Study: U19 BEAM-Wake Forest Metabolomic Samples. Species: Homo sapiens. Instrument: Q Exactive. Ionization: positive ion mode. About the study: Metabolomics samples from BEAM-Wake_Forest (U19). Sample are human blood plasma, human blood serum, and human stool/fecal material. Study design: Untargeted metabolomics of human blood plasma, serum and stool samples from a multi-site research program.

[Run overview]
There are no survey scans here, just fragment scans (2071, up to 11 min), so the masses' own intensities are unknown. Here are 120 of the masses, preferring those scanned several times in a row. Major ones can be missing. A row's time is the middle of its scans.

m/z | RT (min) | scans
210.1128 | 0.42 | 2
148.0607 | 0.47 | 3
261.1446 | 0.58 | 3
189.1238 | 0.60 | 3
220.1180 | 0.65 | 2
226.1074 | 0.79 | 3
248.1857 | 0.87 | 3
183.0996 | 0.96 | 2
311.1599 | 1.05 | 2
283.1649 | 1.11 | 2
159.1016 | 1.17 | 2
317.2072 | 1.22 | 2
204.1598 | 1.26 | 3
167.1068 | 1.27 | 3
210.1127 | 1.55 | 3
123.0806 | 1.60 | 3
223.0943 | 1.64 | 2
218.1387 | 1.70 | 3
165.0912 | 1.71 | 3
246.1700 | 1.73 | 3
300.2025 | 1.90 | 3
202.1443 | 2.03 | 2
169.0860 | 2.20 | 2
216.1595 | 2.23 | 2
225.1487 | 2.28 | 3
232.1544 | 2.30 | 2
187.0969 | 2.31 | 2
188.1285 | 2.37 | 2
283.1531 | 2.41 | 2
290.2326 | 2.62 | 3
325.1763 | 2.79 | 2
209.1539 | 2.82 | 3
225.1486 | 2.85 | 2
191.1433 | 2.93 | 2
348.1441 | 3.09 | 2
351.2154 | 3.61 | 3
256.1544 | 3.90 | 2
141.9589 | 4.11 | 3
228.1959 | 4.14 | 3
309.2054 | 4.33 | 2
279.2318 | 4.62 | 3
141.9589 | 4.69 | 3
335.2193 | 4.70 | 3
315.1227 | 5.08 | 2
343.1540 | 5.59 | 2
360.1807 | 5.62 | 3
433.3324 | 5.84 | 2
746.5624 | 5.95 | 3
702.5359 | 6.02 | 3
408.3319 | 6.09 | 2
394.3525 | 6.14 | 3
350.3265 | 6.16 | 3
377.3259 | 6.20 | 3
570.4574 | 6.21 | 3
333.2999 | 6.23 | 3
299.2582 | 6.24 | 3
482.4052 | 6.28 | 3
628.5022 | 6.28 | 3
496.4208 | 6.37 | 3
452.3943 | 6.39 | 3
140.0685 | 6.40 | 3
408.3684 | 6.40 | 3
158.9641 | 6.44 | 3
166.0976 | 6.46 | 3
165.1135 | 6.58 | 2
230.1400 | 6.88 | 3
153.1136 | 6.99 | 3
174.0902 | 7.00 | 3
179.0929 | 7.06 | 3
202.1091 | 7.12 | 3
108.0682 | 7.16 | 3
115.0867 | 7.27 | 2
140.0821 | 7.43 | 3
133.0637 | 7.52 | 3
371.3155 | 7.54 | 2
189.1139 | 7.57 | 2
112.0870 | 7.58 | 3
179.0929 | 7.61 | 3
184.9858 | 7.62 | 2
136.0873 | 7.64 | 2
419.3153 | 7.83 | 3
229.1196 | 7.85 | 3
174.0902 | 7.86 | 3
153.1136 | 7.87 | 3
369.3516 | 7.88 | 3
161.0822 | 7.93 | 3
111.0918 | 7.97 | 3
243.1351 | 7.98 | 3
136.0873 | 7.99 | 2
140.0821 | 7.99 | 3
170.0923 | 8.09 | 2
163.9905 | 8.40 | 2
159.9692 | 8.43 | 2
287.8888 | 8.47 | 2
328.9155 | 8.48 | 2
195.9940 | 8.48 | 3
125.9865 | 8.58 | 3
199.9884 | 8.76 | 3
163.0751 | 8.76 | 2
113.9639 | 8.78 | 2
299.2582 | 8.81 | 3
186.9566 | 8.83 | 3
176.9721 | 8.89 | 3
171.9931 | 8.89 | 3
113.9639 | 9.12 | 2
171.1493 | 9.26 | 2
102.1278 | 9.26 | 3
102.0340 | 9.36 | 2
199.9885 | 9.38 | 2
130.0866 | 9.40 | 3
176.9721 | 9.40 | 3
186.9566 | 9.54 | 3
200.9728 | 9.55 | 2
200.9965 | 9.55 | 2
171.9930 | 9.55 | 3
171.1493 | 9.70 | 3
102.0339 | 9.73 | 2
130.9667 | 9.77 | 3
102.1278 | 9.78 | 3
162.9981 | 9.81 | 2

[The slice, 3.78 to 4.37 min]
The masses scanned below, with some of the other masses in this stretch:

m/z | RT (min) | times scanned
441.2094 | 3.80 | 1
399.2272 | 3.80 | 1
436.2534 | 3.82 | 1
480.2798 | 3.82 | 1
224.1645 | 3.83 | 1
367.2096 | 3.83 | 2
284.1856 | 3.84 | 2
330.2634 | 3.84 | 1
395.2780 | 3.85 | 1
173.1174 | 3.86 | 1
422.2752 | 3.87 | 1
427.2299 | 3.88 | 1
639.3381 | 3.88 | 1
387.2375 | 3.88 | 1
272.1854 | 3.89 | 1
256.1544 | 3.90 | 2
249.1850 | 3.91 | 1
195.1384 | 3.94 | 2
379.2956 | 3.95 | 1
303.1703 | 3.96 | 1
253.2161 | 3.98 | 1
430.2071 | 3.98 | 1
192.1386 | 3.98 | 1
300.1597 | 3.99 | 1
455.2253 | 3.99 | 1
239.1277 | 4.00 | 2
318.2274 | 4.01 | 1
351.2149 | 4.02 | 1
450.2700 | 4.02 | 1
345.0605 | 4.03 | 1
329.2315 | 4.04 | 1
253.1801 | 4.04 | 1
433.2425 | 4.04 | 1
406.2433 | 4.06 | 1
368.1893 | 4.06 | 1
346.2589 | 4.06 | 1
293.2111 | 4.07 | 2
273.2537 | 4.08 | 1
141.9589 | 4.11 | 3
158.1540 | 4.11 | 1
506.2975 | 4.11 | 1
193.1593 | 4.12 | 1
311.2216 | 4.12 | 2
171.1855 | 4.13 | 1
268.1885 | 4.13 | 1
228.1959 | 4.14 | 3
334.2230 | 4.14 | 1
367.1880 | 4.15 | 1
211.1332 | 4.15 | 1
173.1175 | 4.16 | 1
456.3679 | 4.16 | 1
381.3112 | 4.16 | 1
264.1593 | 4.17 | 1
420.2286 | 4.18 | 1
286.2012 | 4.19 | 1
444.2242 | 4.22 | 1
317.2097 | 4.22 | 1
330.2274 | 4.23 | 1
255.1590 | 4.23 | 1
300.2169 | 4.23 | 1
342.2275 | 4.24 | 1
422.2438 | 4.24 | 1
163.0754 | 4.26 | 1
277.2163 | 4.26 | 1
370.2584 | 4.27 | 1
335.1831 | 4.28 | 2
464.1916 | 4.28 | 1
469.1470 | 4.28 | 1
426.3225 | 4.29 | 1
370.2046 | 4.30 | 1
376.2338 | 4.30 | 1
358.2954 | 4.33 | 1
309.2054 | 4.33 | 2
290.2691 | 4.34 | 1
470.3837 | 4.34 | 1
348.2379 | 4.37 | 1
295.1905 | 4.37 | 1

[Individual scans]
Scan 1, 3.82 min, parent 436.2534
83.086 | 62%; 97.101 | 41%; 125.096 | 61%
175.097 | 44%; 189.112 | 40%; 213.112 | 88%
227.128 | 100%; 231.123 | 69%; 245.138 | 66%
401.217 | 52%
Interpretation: Composition C20H38NO9+; not identified further. (p = 0.99). Likely class: Glycerolipids.
Assigned peaks: 83.086 C6H11+; 97.101 C7H13+; 125.096 C8H13O+; 175.097 C8H15O4+; 189.112 C9H17O4+; 213.112 C11H17O4+; 227.128 C12H19O4+; 231.123 C11H19O5+; 245.138 C12H21O5+; 401.217 C20H33O8+ (H2O + NH3 lost)

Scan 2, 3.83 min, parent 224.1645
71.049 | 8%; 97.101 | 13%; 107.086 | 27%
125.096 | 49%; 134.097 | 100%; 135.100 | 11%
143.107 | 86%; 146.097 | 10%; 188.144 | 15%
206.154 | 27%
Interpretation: Composition C13H22NO2+; not identified further. (p = 1.00).
Assigned peaks: 71.049 C4H7O+; 97.101 C7H13+; 107.086 C8H11+; 125.096 C8H13O+ (C5H9NO lost); 134.097 C9H12N+ (C4H10O2 lost); 143.107 C8H15O2+ (C5H7N lost); 146.097 C10H12N+; 188.144 C13H18N+ (2 H2O lost); 206.154 C13H20NO+ (H2O lost)

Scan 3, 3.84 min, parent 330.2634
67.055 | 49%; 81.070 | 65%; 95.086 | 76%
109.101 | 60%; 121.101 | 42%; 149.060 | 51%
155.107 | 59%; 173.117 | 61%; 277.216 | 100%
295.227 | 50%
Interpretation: C18H36NO4+; most likely C18H32O4 as [M+NH4]+. No structure assigned. (p = 0.97).
Assigned peaks: 67.055 C5H7+; 81.070 C6H9+; 95.086 C7H11+; 109.101 C8H13+; 121.101 C9H13+; 149.060 C9H9O2+; 155.107 C9H15O2+; 173.117 C9H17O3+; 277.216 C18H29O2+ (2 H2O + NH3 lost); 295.227 C18H31O3+ (H2O + NH3 lost)

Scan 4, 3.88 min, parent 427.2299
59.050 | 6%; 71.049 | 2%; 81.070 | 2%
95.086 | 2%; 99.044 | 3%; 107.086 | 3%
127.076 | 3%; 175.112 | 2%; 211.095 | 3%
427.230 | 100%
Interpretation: C20H36NaO8+; most likely C20H36O8 as [M+Na]+. No structure assigned. (p = 0.92).
Assigned peaks: 59.050 C3H7O+; 71.049 C4H7O+; 81.070 C6H9+; 95.086 C7H11+; 99.044 C5H7O2+; 107.086 C8H11+; 127.076 C7H11O2+; 175.112 C12H15O+; 211.095 C9H16NaO4+; 427.230 C20H36NaO8+ (precursor)

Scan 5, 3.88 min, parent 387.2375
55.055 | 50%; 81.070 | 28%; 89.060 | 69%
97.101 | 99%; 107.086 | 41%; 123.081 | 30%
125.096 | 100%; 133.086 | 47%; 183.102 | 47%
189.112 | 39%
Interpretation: Composition C20H35O7+; not identified further. Another ion of the same compound would help confirm this. (p = 0.98).
Assigned peaks: 55.055 C4H7+; 81.070 C6H9+; 89.060 C4H9O2+; 97.101 C7H13+; 107.086 C8H11+; 123.081 C8H11O+; 125.096 C8H13O+; 133.086 C6H13O3+; 183.102 C10H15O3+; 189.112 C9H17O4+

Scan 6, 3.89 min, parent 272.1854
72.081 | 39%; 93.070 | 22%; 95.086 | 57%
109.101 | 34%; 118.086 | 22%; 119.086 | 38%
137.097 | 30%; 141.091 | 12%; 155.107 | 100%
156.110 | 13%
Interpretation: C14H26NO4+; most likely C14H25NO4 as [M+H]+. No structure assigned. (p = 0.91). Likely class: Carboxylic acids and derivatives.
Assigned peaks: 72.081 C4H10N+; 93.070 C7H9+; 95.086 C7H11+; 109.101 C8H13+; 118.086 C5H12NO2+; 119.086 C9H11+; 137.097 C9H13O+; 141.091 C8H13O2+; 155.107 C9H15O2+

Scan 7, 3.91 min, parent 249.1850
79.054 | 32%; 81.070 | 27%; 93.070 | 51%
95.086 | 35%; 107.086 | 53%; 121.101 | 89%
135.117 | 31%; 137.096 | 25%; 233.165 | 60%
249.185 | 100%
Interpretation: Composition C16H25O2+; not identified further. (p = 1.00).
Assigned peaks: 79.054 C6H7+; 81.070 C6H9+; 93.070 C7H9+; 95.086 C7H11+; 107.086 C8H11+; 121.101 C9H13+; 135.117 C10H15+; 137.096 C9H13O+; 249.185 C16H25O2+ (precursor)

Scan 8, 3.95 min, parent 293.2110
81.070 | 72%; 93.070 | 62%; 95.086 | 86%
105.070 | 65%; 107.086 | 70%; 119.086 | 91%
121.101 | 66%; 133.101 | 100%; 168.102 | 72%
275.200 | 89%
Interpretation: Composition C18H29O3+; not identified further. (p = 1.00).
Assigned peaks: 81.070 C6H9+; 93.070 C7H9+; 95.086 C7H11+; 105.070 C8H9+; 107.086 C8H11+; 119.086 C9H11+; 121.101 C9H13+; 133.101 C10H13+; 275.200 C18H27O2+ (H2O lost)

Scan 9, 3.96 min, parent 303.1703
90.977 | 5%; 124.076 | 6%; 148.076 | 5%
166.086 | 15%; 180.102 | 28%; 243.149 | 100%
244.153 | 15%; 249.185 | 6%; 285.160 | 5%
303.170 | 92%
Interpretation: Composition C17H23N2O3+; not identified further. (p = 0.98). Likely class: Tetrapyrroles and derivatives.
Assigned peaks: 124.076 C7H10NO+; 148.076 C9H10NO+; 166.086 C9H12NO2+; 180.102 C10H14NO2+; 243.149 C15H19N2O+ (C2H4O2 lost); 285.160 C17H21N2O2+ (H2O lost); 303.170 C17H23N2O3+ (precursor)

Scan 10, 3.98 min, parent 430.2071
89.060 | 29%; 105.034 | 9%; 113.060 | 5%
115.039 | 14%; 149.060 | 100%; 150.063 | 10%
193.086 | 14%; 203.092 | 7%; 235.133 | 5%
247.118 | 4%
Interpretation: C20H32NO9+; most likely C20H28O9 as [M+NH4]+. No structure assigned. (p = 0.96). Likely class: Benzene and substituted derivatives.
Assigned peaks: 89.060 C4H9O2+; 105.034 C7H5O+; 113.060 C6H9O2+; 115.039 C5H7O3+; 149.060 C9H9O2+; 193.086 C11H13O3+; 203.092 C9H15O5+; 235.133 C14H19O3+
Candidates for C20H28O9 [M+NH4]+, with the chance of each: 12% O=C(CCCC(=O)OCCOCCOC(=O)c1ccccc1)OCCOCCO (in silico); 88% none of these

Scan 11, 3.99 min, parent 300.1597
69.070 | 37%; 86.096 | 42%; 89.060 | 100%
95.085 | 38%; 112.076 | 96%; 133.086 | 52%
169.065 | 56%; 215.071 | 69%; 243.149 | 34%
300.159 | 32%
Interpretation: C18H22NO3+; most likely C18H21NO3 as [M+H]+. No structure assigned. (p = 0.94).
Assigned peaks: 69.070 C5H9+; 86.096 C5H12N+; 95.085 C7H11+; 112.076 C6H10NO+; 169.065 C12H9O+; 215.071 C13H11O3+ (C5H11N lost); 300.159 C18H22NO3+ (precursor)
Candidates for C18H21NO3 [M+H]+, with the chance of each: 49% O=C(C=CC=CC=Cc1ccc(O)c(O)c1)N1CCCCC1; 51% none of these

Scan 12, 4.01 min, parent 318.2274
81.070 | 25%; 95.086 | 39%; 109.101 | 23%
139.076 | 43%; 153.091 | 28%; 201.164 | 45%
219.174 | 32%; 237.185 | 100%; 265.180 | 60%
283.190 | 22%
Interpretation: Composition C16H32NO5+; not identified further. (p = 1.00).
Assigned peaks: 81.070 C6H9+; 95.086 C7H11+; 109.101 C8H13+; 139.076 C8H11O2+; 153.091 C9H13O2+; 201.164 C15H21+; 219.174 C15H23O+; 237.185 C15H25O2+; 265.180 C16H25O3+ (2 H2O + NH3 lost); 283.190 C16H27O4+ (H2O + NH3 lost)

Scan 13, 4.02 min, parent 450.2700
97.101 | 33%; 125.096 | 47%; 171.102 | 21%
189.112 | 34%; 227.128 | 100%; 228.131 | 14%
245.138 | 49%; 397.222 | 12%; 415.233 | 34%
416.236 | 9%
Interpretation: Ion formula probably C21H40NO9+.
Assigned peaks: 97.101 C7H13+; 125.096 C8H13O+; 171.102 C9H15O3+; 189.112 C9H17O4+; 227.128 C12H19O4+; 245.138 C12H21O5+; 397.222 C21H33O7+ (2 H2O + NH3 lost); 415.233 C21H35O8+ (H2O + NH3 lost)

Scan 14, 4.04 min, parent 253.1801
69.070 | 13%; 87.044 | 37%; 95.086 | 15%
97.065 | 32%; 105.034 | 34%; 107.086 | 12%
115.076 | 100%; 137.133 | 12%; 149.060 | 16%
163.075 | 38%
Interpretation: Composition C15H25O3+; not identified further. (p = 1.00).
Assigned peaks: 69.070 C5H9+; 87.044 C4H7O2+; 95.086 C7H11+; 97.065 C6H9O+; 105.034 C7H5O+; 107.086 C8H11+; 115.076 C6H11O2+; 137.133 C10H17+

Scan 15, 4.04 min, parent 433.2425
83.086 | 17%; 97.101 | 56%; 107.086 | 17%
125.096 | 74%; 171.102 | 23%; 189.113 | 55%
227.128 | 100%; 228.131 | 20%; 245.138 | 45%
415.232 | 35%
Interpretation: Ion formula probably C21H37O9+.
Assigned peaks: 83.086 C6H11+; 97.101 C7H13+; 107.086 C8H11+; 125.096 C8H13O+; 171.102 C9H15O3+; 189.113 C9H17O4+; 227.128 C12H19O4+; 245.138 C12H21O5+; 415.232 C21H35O8+ (H2O lost)

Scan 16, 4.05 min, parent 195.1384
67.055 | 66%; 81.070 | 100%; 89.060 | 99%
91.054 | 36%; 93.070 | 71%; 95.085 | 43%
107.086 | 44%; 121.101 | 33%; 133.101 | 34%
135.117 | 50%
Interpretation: Composition C12H19O2+; not identified further. (p = 1.00).
Assigned peaks: 67.055 C5H7+; 81.070 C6H9+; 91.054 C7H7+; 93.070 C7H9+; 95.085 C7H11+; 107.086 C8H11+ (C4H8O2 lost); 121.101 C9H13+ (C3H6O2 lost); 133.101 C10H13+ (C2H6O2 lost); 135.117 C10H15+ (C2H4O2 lost)

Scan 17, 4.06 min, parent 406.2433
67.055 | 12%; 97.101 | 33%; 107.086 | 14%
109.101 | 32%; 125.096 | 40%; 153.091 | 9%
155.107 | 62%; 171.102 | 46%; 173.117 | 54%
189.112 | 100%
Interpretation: C19H36NO8+; most likely C19H32O8 as [M+NH4]+. No structure assigned. (p = 0.96). Likely class: Fatty Acyls.
Assigned peaks: 67.055 C5H7+; 97.101 C7H13+; 107.086 C8H11+; 109.101 C8H13+; 125.096 C8H13O+; 153.091 C9H13O2+; 155.107 C9H15O2+; 171.102 C9H15O3+; 173.117 C9H17O3+; 189.112 C9H17O4+
Candidates for C19H32O8 [M+NH4]+, with the chance of each: 20% 9-(8-carboxyoctanoyloxymethoxy)-9-oxononanoic acid, O=C(O)CCCCCCCC(=O)OCOC(=O)CCCCCCCC(=O)O; 3% O=C(O)CCCCCCCC(=O)OC(CCCCCCCC(=O)O)C(=O)O (in silico); 77% none of these

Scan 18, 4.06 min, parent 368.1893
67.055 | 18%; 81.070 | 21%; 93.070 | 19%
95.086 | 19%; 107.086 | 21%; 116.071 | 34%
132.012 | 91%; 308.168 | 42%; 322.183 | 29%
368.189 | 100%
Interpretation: C19H30NO4S+; most likely C19H29NO4S as [M+H]+. No structure assigned. (p = 0.90).
Assigned peaks: 67.055 C5H7+; 81.070 C6H9+; 93.070 C7H9+; 95.086 C7H11+; 107.086 C8H11+; 116.071 C5H10NO2+; 132.012 C4H6NO2S+; 308.168 C17H26NO2S+ (C2H4O2 lost); 322.183 C18H28NO2S+ (CH2O2 lost); 368.189 C19H30NO4S+ (precursor)

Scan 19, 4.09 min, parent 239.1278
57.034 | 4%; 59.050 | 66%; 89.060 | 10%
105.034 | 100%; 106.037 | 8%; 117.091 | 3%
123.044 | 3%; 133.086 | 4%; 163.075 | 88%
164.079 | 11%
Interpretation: C13H19O4+; most likely C13H18O4 as [M+H]+. No structure assigned. (p = 0.98).
Assigned peaks: 59.050 C3H7O+; 89.060 C4H9O2+; 105.034 C7H5O+; 163.075 C10H11O2+ (C3H8O2 lost)
Candidates for C13H18O4 [M+H]+, with the chance of each: 14% 2-[2-(2-methoxyethoxy)ethoxy]-1-phenylethanone, COCCOCCOCC(=O)c1ccccc1; 9% 1-(2-hydroxypropoxy)propan-2-yl benzoate, CC(O)COCC(C)OC(=O)c1ccccc1; 77% none of these

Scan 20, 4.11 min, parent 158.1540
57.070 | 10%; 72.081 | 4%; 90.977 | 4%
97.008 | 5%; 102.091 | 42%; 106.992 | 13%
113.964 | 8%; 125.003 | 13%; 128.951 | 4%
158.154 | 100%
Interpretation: Composition C9H20NO+; not identified further. (p = 1.00).
Assigned peaks: 57.070 C4H9+; 72.081 C4H10N+ (C5H10O lost); 102.091 C5H12NO+ (C4H8 lost); 158.154 C9H20NO+ (precursor)

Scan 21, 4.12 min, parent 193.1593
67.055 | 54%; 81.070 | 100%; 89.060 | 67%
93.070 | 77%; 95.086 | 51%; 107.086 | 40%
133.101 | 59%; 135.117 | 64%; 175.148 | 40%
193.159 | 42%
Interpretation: Composition C13H21O+; not identified further. Possibly formed in the source. (p = 0.98).
Assigned peaks: 67.055 C5H7+; 81.070 C6H9+; 93.070 C7H9+; 95.086 C7H11+ (C6H10O lost); 107.086 C8H11+ (C5H10O lost); 133.101 C10H13+ (C3H8O lost); 135.117 C10H15+ (C3H6O lost); 175.148 C13H19+ (H2O lost); 193.159 C13H21O+ (precursor)

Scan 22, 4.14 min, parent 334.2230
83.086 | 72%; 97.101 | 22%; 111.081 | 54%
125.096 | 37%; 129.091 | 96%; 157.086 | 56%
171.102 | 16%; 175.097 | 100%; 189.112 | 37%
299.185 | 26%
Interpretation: C16H32NO6+; most likely C16H28O6 as [M+NH4]+. No structure assigned. (p = 0.98).
Assigned peaks: 83.086 C6H11+; 97.101 C7H13+; 111.081 C7H11O+; 125.096 C8H13O+; 129.091 C7H13O2+; 157.086 C8H13O3+; 171.102 C9H15O3+; 175.097 C8H15O4+; 189.112 C9H17O4+; 299.185 C16H27O5+ (H2O + NH3 lost)

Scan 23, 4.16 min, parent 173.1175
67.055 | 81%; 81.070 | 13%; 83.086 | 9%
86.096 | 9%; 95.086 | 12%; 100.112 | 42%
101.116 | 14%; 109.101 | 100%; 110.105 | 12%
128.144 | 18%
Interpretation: C9H17O3+; most likely C9H16O3 as [M+H]+. No structure assigned. (p = 0.94).
Assigned peaks: 67.055 C5H7+; 81.070 C6H9+ (C3H8O3 lost); 83.086 C6H11+ (C3H6O3 lost); 95.086 C7H11+ (C2H6O3 lost); 109.101 C8H13+ (CH2O2 + H2O lost)

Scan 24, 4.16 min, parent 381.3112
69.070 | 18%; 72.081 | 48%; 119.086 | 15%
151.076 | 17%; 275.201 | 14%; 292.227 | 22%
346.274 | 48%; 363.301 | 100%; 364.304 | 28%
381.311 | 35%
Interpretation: C22H41N2O3+; most likely C22H40N2O3 as [M+H]+. No structure assigned. (p = 0.90).
Assigned peaks: 69.070 C5H9+; 72.081 C4H10N+; 119.086 C9H11+; 151.076 C9H11O2+; 292.227 C18H30NO2+ (C4H11NO lost); 346.274 C22H36NO2+ (H2O + NH3 lost); 363.301 C22H39N2O2+ (H2O lost); 381.311 C22H41N2O3+ (precursor)

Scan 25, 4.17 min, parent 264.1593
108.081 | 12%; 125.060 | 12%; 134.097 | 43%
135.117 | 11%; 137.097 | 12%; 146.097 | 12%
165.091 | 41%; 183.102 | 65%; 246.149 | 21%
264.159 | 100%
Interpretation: Composition C15H22NO3+; not identified further. (p = 0.99).
Assigned peaks: 108.081 C7H10N+; 125.060 C7H9O2+; 134.097 C9H12N+; 135.117 C10H15+; 137.097 C9H13O+; 146.097 C10H12N+; 165.091 C10H13O2+ (C5H9NO lost); 183.102 C10H15O3+ (C5H7N lost); 246.149 C15H20NO2+ (H2O lost); 264.159 C15H22NO3+ (precursor)

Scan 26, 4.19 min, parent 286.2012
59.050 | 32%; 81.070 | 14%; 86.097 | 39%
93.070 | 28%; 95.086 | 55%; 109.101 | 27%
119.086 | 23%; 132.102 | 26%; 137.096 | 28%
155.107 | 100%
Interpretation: Composition C15H28NO4+; not identified further. (p = 0.93).
Assigned peaks: 59.050 C3H7O+; 81.070 C6H9+; 86.097 C5H12N+; 93.070 C7H9+; 95.086 C7H11+; 109.101 C8H13+; 119.086 C9H11+; 132.102 C6H14NO2+; 137.096 C9H13O+; 155.107 C9H15O2+

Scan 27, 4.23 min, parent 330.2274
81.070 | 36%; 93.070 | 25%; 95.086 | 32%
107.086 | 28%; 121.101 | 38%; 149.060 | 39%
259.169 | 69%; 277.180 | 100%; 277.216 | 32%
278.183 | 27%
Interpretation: C17H32NO5+; most likely C17H28O5 as [M+NH4]+. No structure assigned. (p = 0.88).
Assigned peaks: 81.070 C6H9+; 93.070 C7H9+; 95.086 C7H11+; 107.086 C8H11+; 121.101 C9H13+; 149.060 C9H9O2+; 259.169 C17H23O2+; 277.180 C17H25O3+ (2 H2O + NH3 lost)

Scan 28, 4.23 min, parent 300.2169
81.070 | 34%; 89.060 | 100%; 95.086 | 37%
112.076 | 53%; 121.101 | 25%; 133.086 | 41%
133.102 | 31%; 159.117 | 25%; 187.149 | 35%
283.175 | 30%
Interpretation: Composition C16H30NO4+; not identified further. (p = 1.00).
Assigned peaks: 81.070 C6H9+; 95.086 C7H11+; 121.101 C9H13+; 133.102 C10H13+; 159.117 C12H15+; 187.149 C14H19+

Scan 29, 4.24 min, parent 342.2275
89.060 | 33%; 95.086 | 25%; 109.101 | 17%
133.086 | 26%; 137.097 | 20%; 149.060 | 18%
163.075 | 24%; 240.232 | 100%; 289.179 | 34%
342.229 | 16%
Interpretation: Composition C18H32NO5+; not identified further. (p = 0.99).
Assigned peaks: 95.086 C7H11+; 109.101 C8H13+; 137.097 C9H13O+; 149.060 C9H9O2+; 163.075 C10H11O2+; 240.232 C15H30NO+; 289.179 C18H25O3+ (2 H2O + NH3 lost); 342.229 C18H32NO5+ (precursor)

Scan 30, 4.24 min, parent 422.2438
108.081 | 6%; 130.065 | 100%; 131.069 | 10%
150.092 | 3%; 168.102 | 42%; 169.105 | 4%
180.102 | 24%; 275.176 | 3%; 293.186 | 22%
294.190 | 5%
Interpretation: C25H32N3O3+; most likely C25H31N3O3 as [M+H]+. No structure assigned. (p = 0.90).
Assigned peaks: 108.081 C7H10N+; 130.065 C9H8N+; 168.102 C9H14NO2+; 180.102 C10H14NO2+; 293.186 C16H25N2O3+

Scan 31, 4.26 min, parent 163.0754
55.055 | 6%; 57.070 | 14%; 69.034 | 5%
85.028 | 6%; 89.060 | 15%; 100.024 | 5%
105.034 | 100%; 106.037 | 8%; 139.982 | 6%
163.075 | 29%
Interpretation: Composition C10H11O2+; not identified further. (p = 0.94).
Assigned peaks: 55.055 C4H7+; 69.034 C4H5O+ (C6H6O lost); 85.028 C4H5O2+ (C6H6 lost); 105.034 C7H5O+ (C3H6O lost); 163.075 C10H11O2+ (precursor)

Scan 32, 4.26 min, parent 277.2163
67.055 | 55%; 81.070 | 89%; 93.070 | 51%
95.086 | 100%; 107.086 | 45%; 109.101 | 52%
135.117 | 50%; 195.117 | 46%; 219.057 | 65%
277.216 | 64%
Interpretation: Composition C18H29O2+; not identified further. (p = 1.00). Likely class: Fatty Acyls.
Assigned peaks: 67.055 C5H7+; 81.070 C6H9+; 93.070 C7H9+; 95.086 C7H11+; 107.086 C8H11+; 109.101 C8H13+; 135.117 C10H15+; 277.216 C18H29O2+ (precursor)

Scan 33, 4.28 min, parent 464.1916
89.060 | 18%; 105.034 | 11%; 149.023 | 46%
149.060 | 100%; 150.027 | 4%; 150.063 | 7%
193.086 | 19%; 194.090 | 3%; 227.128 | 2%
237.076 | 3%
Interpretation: C23H30NO9+; most likely C23H26O9 as [M+NH4]+. No structure assigned. (p = 0.99).
Assigned peaks: 89.060 C4H9O2+; 105.034 C7H5O+; 149.023 C8H5O3+; 149.060 C9H9O2+; 193.086 C11H13O3+
Candidates for C23H26O9 [M+NH4]+, with the chance of each: 23% O=C(OCCOCCOC(=O)c1ccccc1C(=O)OCCOCCO)c1ccccc1 (in silico); 77% none of these

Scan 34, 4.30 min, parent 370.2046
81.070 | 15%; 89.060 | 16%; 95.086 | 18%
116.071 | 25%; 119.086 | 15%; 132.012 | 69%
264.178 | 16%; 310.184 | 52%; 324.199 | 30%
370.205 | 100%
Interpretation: C19H32NO4S+; most likely C19H31NO4S as [M+H]+. No structure assigned. (p = 0.85). Likely class: Carboxylic acids and derivatives.
Assigned peaks: 81.070 C6H9+; 95.086 C7H11+; 116.071 C5H10NO2+; 119.086 C9H11+; 132.012 C4H6NO2S+; 264.178 C16H26NS+; 310.184 C17H28NO2S+ (C2H4O2 lost); 324.199 C18H30NO2S+ (CH2O2 lost); 370.205 C19H32NO4S+ (precursor)

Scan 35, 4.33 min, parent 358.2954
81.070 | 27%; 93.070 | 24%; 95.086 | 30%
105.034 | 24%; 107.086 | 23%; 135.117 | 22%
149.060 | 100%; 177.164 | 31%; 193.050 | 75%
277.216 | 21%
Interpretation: Composition C20H40NO4+; not identified further. Another ion of the same compound would help confirm this. (p = 0.92).
Assigned peaks: 81.070 C6H9+; 93.070 C7H9+; 95.086 C7H11+; 105.034 C7H5O+; 107.086 C8H11+; 135.117 C10H15+; 149.060 C9H9O2+; 177.164 C13H21+; 277.216 C18H29O2+

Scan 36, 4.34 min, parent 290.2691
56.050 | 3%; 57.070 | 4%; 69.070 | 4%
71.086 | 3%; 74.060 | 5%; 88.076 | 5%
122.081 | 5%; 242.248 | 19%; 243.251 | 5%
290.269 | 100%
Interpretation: Ion formula probably C16H36NO3+. (p = 0.86).
Assigned peaks: 56.050 C3H6N+; 57.070 C4H9+; 69.070 C5H9+; 71.086 C5H11+; 74.060 C3H8NO+; 88.076 C4H10NO+; 122.081 C4H12NO3+; 242.248 C15H32NO+ (CH4O2 lost); 290.269 C16H36NO3+ (precursor)

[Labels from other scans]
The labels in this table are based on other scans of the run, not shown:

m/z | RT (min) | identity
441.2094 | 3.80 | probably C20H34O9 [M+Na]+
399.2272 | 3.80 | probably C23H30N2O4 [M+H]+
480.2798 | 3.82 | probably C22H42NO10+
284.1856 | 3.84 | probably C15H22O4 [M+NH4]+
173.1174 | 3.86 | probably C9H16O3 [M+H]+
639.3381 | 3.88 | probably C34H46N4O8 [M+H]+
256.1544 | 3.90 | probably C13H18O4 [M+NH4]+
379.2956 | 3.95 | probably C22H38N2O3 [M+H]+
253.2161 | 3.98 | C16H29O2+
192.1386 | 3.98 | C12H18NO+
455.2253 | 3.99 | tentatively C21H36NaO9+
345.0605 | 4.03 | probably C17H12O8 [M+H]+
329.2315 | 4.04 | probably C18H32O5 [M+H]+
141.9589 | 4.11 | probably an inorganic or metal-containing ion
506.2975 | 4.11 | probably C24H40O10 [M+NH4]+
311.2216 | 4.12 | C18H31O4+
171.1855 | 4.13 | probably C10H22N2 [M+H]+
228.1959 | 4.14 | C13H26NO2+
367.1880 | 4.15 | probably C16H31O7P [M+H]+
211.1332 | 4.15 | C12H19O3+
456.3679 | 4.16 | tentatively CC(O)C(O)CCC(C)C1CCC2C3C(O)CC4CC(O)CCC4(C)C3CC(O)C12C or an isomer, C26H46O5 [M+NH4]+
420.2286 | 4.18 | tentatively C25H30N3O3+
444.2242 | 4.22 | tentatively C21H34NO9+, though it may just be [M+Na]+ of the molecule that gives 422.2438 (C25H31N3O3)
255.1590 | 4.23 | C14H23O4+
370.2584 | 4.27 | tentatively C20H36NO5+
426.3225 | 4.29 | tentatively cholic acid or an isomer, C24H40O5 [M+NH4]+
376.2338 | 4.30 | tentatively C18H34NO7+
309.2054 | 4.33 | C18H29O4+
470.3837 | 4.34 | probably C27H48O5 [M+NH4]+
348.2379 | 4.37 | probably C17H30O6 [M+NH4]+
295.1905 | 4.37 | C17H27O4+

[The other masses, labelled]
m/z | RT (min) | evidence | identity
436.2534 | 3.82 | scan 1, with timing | probably [M+NH4]+ of the molecule that gives 441.2094 (C20H34O9)
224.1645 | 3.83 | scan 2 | C13H22NO2+
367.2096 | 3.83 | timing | probably [2M+Na]+ of the molecule that gives 173.1174 (C9H16O3)
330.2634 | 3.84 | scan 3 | probably C18H32O4 [M+NH4]+
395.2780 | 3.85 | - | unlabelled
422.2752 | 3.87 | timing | probably [M+NH4]+ of the molecule that gives 427.2299 (C20H36O8)
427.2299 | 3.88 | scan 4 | probably C20H36O8 [M+Na]+
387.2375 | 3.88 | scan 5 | probably C20H35O7+
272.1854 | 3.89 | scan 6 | probably C14H25NO4 [M+H]+
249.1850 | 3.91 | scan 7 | C16H25O2+
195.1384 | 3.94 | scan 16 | C12H19O2+
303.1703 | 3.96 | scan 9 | C17H23N2O3+
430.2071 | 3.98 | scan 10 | probably C20H28O9 [M+NH4]+
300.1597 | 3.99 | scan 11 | probably C18H21NO3 [M+H]+
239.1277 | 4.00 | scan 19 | probably C13H18O4 [M+H]+
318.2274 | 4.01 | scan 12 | C16H32NO5+
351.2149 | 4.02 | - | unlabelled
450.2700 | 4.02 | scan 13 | tentatively C21H40NO9+
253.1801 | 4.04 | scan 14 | C15H25O3+
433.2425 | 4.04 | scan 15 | tentatively C21H37O9+
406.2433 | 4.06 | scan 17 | probably C19H32O8 [M+NH4]+
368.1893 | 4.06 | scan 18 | probably C19H29NO4S [M+H]+
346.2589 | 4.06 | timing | probably [M+NH4]+ of the molecule that gives 329.2315 (C18H32O5)
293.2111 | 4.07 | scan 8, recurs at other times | C18H29O3+ (perhaps background, or a peak's tail)
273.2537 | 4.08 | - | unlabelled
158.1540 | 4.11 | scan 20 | C9H20NO+
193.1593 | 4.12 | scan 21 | C13H21O+
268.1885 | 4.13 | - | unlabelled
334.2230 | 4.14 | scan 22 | probably C16H28O6 [M+NH4]+
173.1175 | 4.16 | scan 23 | probably C9H16O3 [M+H]+
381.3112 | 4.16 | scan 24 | probably C22H40N2O3 [M+H]+
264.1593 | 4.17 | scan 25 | C15H22NO3+
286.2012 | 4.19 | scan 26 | C15H28NO4+
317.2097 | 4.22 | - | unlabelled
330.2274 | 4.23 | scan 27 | probably C17H28O5 [M+NH4]+
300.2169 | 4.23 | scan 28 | C16H30NO4+
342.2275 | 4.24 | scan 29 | C18H32NO5+
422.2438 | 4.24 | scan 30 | probably C25H31N3O3 [M+H]+
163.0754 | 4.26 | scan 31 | C10H11O2+
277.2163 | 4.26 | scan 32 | C18H29O2+
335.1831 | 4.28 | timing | probably [M+Na]+ of the molecule that gives 330.2274 (C17H28O5)
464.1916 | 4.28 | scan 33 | probably C23H26O9 [M+NH4]+
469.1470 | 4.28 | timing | probably [M+Na]+ of the molecule that gives 464.1916 (C23H26O9)
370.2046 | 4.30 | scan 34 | probably C19H31NO4S [M+H]+
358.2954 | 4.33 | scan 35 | probably C20H40NO4+
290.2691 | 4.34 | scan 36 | tentatively C16H36NO3+

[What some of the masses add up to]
- At 3.80 min, 2 masses probably come from one molecule, C20H34O9: 441.2094 [M+Na]+ and 436.2534 [M+NH4]+.
- At 3.86 min, 2 masses probably come from one molecule, C9H16O3: 173.1174 [M+H]+ and 367.2096 [2M+Na]+.
- At 3.88 min, 2 masses probably come from one molecule, C20H36O8: 427.2299 [M+Na]+ and 422.2752 [M+NH4]+.
- At 4.04 min, 2 masses probably come from one molecule, C18H32O5: 329.2315 [M+H]+ and 346.2589 [M+NH4]+.
- At 4.23 min, 2 masses probably come from one molecule, C17H28O5: 330.2274 [M+NH4]+ and 335.1831 [M+Na]+.
- At 4.28 min, 2 masses probably come from one molecule, C23H26O9: 464.1916 [M+NH4]+ and 469.1470 [M+Na]+.